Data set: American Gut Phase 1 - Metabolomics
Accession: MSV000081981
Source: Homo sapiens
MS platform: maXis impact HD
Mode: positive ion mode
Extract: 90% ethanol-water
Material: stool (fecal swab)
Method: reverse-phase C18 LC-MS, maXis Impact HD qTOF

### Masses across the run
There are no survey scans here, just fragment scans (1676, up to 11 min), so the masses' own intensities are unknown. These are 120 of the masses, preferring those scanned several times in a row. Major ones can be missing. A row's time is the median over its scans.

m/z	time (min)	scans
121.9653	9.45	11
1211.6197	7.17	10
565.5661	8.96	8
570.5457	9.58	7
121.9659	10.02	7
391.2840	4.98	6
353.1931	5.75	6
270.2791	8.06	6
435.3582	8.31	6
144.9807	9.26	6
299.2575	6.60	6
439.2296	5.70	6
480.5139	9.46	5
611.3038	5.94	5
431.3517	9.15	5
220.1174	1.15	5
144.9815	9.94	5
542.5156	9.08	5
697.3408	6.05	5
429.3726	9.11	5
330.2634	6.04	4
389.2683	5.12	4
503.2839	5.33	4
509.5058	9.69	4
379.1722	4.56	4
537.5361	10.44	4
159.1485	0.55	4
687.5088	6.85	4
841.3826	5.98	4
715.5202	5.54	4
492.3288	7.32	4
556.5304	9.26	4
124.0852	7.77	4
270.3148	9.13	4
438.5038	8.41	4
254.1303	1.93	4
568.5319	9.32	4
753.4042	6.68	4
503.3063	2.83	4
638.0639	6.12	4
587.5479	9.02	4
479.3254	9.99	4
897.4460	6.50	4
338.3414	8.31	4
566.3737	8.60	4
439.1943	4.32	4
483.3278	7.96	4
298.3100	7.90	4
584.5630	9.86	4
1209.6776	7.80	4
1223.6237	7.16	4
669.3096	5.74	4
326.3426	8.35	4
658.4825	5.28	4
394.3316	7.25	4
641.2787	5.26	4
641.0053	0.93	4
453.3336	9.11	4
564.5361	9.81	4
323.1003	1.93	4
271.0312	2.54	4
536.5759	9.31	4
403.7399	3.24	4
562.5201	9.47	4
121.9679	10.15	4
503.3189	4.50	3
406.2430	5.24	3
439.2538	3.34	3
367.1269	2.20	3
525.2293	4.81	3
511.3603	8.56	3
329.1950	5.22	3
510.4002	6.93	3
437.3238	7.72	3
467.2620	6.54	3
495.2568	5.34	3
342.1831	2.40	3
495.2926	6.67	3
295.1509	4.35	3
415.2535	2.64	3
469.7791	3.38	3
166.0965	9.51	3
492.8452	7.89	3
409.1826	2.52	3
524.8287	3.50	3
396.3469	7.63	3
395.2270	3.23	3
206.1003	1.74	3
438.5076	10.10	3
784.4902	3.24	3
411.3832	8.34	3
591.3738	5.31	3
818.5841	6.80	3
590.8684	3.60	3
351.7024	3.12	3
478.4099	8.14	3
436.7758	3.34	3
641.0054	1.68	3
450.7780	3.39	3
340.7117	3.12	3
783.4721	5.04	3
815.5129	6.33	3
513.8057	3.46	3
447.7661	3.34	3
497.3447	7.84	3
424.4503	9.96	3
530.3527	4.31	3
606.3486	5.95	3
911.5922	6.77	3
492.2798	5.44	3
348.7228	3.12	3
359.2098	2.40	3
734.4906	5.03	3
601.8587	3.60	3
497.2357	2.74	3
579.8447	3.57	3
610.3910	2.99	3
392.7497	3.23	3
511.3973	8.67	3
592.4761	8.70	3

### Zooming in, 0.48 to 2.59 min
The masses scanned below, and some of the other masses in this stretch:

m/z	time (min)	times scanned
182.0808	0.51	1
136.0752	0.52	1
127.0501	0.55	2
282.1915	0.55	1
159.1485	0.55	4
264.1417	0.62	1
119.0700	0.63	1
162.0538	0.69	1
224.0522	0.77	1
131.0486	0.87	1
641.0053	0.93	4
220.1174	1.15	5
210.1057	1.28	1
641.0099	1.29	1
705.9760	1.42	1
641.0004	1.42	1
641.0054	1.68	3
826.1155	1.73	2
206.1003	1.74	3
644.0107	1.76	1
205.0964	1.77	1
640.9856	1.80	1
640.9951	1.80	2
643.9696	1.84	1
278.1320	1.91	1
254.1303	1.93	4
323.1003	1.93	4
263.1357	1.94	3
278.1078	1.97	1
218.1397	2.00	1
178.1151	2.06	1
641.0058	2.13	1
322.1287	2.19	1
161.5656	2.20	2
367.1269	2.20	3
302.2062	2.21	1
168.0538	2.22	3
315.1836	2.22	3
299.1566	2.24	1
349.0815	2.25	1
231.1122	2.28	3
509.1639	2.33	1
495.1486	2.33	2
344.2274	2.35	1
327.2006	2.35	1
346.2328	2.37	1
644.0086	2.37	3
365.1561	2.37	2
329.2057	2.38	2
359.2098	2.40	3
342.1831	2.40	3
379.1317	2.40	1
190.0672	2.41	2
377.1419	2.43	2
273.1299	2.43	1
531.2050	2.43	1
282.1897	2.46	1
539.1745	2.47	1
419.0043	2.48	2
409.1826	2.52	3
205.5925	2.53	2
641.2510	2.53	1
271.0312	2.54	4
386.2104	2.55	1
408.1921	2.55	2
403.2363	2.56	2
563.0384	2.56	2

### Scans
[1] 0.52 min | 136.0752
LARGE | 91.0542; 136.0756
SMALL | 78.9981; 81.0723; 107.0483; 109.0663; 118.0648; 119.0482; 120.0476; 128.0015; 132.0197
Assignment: The ion is C8H10NO+. A better scan would help confirm this. Estimated probability 0.98.
Annotated peaks: 91.0542 = C7H7+ (CH3NO lost) | 107.0483 = C7H7O+ (CH3N lost) | 118.0648 = C8H8N+ (H2O lost) | 119.0482 = C8H7O+ (NH3 lost) | 136.0756 = C8H10NO+ precursor

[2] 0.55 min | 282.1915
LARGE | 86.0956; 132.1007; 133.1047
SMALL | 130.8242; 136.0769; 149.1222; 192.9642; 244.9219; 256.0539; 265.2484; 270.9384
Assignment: Best ion formula, uncertain: C12H28NO6+. A better scan would help confirm this. Estimated probability 0.73.
Candidates for C12H27NO6 [M+H]+, with the chance of each: OCCOCCOCCOCCN(CCO)CCO 0.12 | OCCOCCNCCOCCOCCOCCO 0.04 | none of these 0.84
Annotated peaks: 86.0956 = C5H12N+ | 132.1007 = C6H14NO2+

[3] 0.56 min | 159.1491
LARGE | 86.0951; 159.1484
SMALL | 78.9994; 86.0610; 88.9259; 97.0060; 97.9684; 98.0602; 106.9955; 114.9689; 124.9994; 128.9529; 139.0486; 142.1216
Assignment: Likely formula C8H18N2O ([M+H]+, ion C8H19N2O+).

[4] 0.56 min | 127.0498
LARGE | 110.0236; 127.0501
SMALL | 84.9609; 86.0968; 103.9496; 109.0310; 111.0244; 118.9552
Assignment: The ion is C5H7N2O2+. A better scan would help confirm this.

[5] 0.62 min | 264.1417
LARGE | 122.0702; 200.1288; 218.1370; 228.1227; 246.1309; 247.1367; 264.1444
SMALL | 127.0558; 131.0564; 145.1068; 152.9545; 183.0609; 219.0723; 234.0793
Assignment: Precursor loses H2O to 246.1309, CH2O2 to 218.1370. Small ions: 122.0702 C6H8N3+.

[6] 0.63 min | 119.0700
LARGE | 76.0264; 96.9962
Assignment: Best ion formula, uncertain: C5H11O3+. A better scan would help confirm this.

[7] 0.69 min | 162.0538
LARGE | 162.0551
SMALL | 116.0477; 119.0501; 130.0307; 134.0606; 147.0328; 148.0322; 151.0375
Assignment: The ion is C9H8NO2+. A better scan would help confirm this.

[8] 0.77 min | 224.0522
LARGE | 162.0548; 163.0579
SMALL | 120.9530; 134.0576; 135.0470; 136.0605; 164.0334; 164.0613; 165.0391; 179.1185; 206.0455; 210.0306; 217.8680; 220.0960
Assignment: Tentative formulas, best first: C8H9F3NO3+, score 0.08.

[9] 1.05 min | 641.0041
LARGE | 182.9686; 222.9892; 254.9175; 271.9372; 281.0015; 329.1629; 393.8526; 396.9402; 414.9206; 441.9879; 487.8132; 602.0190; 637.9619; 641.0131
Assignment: Reads as inorganic or metal-containing ion. Estimated probability 0.65.

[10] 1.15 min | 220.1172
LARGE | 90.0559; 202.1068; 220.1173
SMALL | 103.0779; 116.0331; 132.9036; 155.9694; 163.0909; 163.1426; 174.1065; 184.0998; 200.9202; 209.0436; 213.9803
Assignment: The ion is C9H18NO5+.

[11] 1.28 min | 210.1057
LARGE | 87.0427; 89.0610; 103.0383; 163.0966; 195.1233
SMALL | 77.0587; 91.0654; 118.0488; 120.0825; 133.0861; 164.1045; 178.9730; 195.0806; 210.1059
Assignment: Small ions: 118.0488 C4H8NO3+, 77.0587 C3H9O2+.

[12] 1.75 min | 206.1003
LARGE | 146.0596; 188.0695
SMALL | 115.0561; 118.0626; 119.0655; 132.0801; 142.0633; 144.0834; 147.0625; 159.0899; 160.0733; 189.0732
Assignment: [M+H]+ of C11H12N2O2, probably Tryptophan, NC(Cc1c[nH]c2ccccc12)C(=O)O. Estimated probability 0.79. Class: Indoles and derivatives. The selected precursor is its M+1 isotope peak.

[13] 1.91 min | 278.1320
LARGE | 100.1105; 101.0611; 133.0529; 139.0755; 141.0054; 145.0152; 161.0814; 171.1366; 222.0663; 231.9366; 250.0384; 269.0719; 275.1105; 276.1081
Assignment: Best ion formula, uncertain: C14H20N3OS+. This ion alone may not settle the call.

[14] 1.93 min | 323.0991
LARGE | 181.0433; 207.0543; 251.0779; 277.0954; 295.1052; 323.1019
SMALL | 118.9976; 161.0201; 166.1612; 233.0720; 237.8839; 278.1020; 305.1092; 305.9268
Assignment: [M+H]+ of C11H19N2O7P; best candidate, uncertain: CC(C)(C)c1onc(OCP(=O)(O)O)c1CC(N)C(=O)O. A better scan would help confirm this. Estimated probability 0.53.
Candidates for C11H19N2O7P [M+H]+, with the chance of each: CC(C)(C)c1onc(OCP(=O)(O)O)c1CC(N)C(=O)O 0.53 | none of these 0.47
Annotated peaks: 161.0201 = C2H10O6P+ | 251.0779 = C8H16N2O5P+ (C3H4O2 lost) | 277.0954 = C10H18N2O5P+ (CH2O2 lost) | 295.1052 = C10H20N2O6P+ (CO lost) | 323.1019 = C11H20N2O7P+ precursor

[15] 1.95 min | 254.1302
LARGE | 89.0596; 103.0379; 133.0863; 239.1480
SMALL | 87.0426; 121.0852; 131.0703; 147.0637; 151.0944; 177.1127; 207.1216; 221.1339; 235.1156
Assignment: No confident match or formula.

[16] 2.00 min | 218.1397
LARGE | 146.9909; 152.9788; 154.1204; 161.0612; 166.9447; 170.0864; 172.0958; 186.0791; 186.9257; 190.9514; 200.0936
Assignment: Best ion formula, uncertain: C10H20NO4+. A better scan would help confirm this.

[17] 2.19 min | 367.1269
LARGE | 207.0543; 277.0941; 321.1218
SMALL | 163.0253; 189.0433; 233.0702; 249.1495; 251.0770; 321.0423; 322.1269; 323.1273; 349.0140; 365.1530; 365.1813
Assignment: Best ion formula, uncertain: C20H19N2O5+. A better scan would help confirm this. Estimated probability 0.76.
Annotated peaks: 207.0543 = C13H7N2O+ | 233.0702 = C15H9N2O+ | 277.0941 = C14H15NO5+• | 321.1218 = C19H17N2O3+ (CH2O2 lost)

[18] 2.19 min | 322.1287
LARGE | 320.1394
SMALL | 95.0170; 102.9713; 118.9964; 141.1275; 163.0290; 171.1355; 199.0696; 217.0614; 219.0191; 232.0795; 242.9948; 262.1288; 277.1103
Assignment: Best ion formula, uncertain: C17H16N5O2+. A better scan would help confirm this.

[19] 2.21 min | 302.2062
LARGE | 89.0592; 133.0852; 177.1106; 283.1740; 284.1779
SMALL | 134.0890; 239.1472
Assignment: Reads as magnesium adduct ion (MgC16H31O2Na+). Estimated probability 0.53.

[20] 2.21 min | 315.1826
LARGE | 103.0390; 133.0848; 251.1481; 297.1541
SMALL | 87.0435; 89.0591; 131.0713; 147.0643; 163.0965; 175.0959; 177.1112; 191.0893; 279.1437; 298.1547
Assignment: Reads as magnesium adduct ion (MgC15H31O3S+). Estimated probability 0.50.

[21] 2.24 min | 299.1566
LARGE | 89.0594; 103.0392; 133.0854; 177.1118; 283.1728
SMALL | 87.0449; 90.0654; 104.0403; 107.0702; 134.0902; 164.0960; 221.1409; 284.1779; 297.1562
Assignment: Small ions: 107.0702 C4H11O3+, 103.0392 C4H7O3+, 89.0594 C4H9O2+.

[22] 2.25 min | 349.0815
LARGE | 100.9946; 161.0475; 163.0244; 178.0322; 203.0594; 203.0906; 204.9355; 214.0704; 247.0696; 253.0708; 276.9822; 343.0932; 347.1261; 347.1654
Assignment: Reads as calcium adduct ion (CaC12H21O9+). A better scan would help confirm this. Estimated probability 0.61.

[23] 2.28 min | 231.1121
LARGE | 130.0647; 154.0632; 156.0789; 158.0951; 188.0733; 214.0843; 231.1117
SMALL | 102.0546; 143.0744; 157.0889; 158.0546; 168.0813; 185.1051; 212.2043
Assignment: The ion is C13H15N2O2+. A better scan would help confirm this.

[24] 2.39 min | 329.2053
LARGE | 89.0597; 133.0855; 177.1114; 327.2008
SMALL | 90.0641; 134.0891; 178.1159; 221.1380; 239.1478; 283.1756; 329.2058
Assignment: Small ions: 133.0855 C6H13O3+, 89.0597 C4H9O2+.

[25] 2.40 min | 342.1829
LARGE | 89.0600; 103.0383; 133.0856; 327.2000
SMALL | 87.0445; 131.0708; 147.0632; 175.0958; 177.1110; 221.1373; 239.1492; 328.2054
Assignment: Reads as magnesium adduct ion (MgC18H28N3S+). Estimated probability 0.64.

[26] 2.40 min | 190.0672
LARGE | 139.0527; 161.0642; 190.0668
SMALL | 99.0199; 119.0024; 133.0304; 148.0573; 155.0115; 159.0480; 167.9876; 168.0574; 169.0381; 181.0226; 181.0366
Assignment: Precursor loses C2H2O to 148.0573.

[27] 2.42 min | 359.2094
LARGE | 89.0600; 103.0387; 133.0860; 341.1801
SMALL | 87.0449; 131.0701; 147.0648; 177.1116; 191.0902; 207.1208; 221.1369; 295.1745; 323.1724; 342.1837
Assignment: Reads as magnesium adduct ion (MgC17H35O4S+). Estimated probability 0.81.

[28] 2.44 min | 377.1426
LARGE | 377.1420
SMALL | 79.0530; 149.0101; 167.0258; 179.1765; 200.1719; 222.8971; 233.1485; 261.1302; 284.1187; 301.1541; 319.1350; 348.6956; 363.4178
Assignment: Best ion formula, uncertain: C14H26NaO10+. A better scan would help confirm this. Estimated probability 0.90.
Annotated peaks: 79.0530 = C6H7+ | 261.1302 = C10H22NaO6+ | 319.1350 = C12H24NaO8+ (C2H2O2 lost) | 377.1420 = C14H26NaO10+ precursor

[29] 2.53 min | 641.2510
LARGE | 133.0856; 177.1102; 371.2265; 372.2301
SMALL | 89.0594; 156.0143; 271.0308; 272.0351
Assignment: Small ions: 133.0856 C6H13O3+, 89.0594 C4H9O2+.

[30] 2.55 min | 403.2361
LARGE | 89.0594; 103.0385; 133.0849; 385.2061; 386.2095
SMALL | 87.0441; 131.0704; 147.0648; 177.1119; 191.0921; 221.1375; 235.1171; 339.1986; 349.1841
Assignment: Reads as magnesium adduct ion (MgC14H36N4O6Na+). Estimated probability 0.73.

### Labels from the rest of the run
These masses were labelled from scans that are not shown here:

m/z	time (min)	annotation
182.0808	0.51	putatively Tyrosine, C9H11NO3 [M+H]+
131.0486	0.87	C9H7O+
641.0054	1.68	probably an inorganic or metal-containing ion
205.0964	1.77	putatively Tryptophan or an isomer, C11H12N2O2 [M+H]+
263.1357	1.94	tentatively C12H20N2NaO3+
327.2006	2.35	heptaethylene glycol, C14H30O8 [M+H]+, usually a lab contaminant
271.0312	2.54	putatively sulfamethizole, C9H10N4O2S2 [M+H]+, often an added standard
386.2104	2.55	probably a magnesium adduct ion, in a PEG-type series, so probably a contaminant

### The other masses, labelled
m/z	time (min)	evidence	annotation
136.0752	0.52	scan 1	probably C8H10NO+
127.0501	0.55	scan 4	probably C5H7N2O2+
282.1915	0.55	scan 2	tentatively C12H28NO6+
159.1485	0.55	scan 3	probably C8H18N2O [M+H]+
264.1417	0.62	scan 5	unlabelled
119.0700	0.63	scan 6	tentatively C5H11O3+
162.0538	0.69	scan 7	probably C9H8NO2+
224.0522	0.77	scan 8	unlabelled
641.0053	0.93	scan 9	probably an inorganic or metal-containing ion
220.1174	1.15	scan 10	probably C9H18NO5+
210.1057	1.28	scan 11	unlabelled
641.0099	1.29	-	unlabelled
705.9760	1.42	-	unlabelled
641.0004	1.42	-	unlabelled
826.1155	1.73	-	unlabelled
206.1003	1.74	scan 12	perhaps an isotope peak of C11H13N2O2+
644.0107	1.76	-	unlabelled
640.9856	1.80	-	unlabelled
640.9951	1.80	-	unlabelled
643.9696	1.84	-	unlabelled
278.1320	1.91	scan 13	tentatively C14H20N3OS+
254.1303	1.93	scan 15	unlabelled
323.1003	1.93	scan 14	tentatively CC(C)(C)c1onc(OCP(=O)(O)O)c1CC(N)C(=O)O, C11H19N2O7P [M+H]+
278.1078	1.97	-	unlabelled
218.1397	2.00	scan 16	tentatively C10H20NO4+
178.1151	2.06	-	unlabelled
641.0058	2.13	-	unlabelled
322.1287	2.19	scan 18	tentatively C17H16N5O2+
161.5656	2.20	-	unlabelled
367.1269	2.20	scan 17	tentatively C20H19N2O5+
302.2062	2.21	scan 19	probably a magnesium adduct ion
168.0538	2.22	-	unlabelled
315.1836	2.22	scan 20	probably a magnesium adduct ion, in a PEG-type series, so probably a contaminant
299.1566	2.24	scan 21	unlabelled
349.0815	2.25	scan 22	probably a calcium adduct ion
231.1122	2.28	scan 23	probably C13H15N2O2+
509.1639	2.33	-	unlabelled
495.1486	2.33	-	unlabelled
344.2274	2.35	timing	probably [M+NH4]+ of the molecule that gives 327.2006 (heptaethylene glycol), usually a lab contaminant
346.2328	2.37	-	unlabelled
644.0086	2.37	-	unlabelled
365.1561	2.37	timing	probably [M+K]+ of the molecule that gives 327.2006 (heptaethylene glycol), usually a lab contaminant
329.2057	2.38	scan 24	unlabelled
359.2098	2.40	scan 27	probably a magnesium adduct ion, in a PEG-type series, so probably a contaminant
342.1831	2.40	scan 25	probably a magnesium adduct ion, in a PEG-type series, so probably a contaminant
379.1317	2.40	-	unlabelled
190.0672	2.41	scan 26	unlabelled
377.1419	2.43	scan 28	tentatively C14H26NaO10+
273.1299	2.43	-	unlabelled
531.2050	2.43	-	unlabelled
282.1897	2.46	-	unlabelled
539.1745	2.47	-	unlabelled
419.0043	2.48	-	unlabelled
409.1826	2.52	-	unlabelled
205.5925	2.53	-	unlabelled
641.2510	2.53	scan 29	unlabelled
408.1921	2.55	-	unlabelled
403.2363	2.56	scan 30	probably a magnesium adduct ion, in a PEG-type series, so probably a contaminant
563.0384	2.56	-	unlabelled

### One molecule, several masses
- At 2.35 min, 3 masses probably come from one molecule, heptaethylene glycol (C14H30O8), usually a lab contaminant: 327.2006 [M+H]+, 344.2274 [M+NH4]+ and 365.1561 [M+K]+.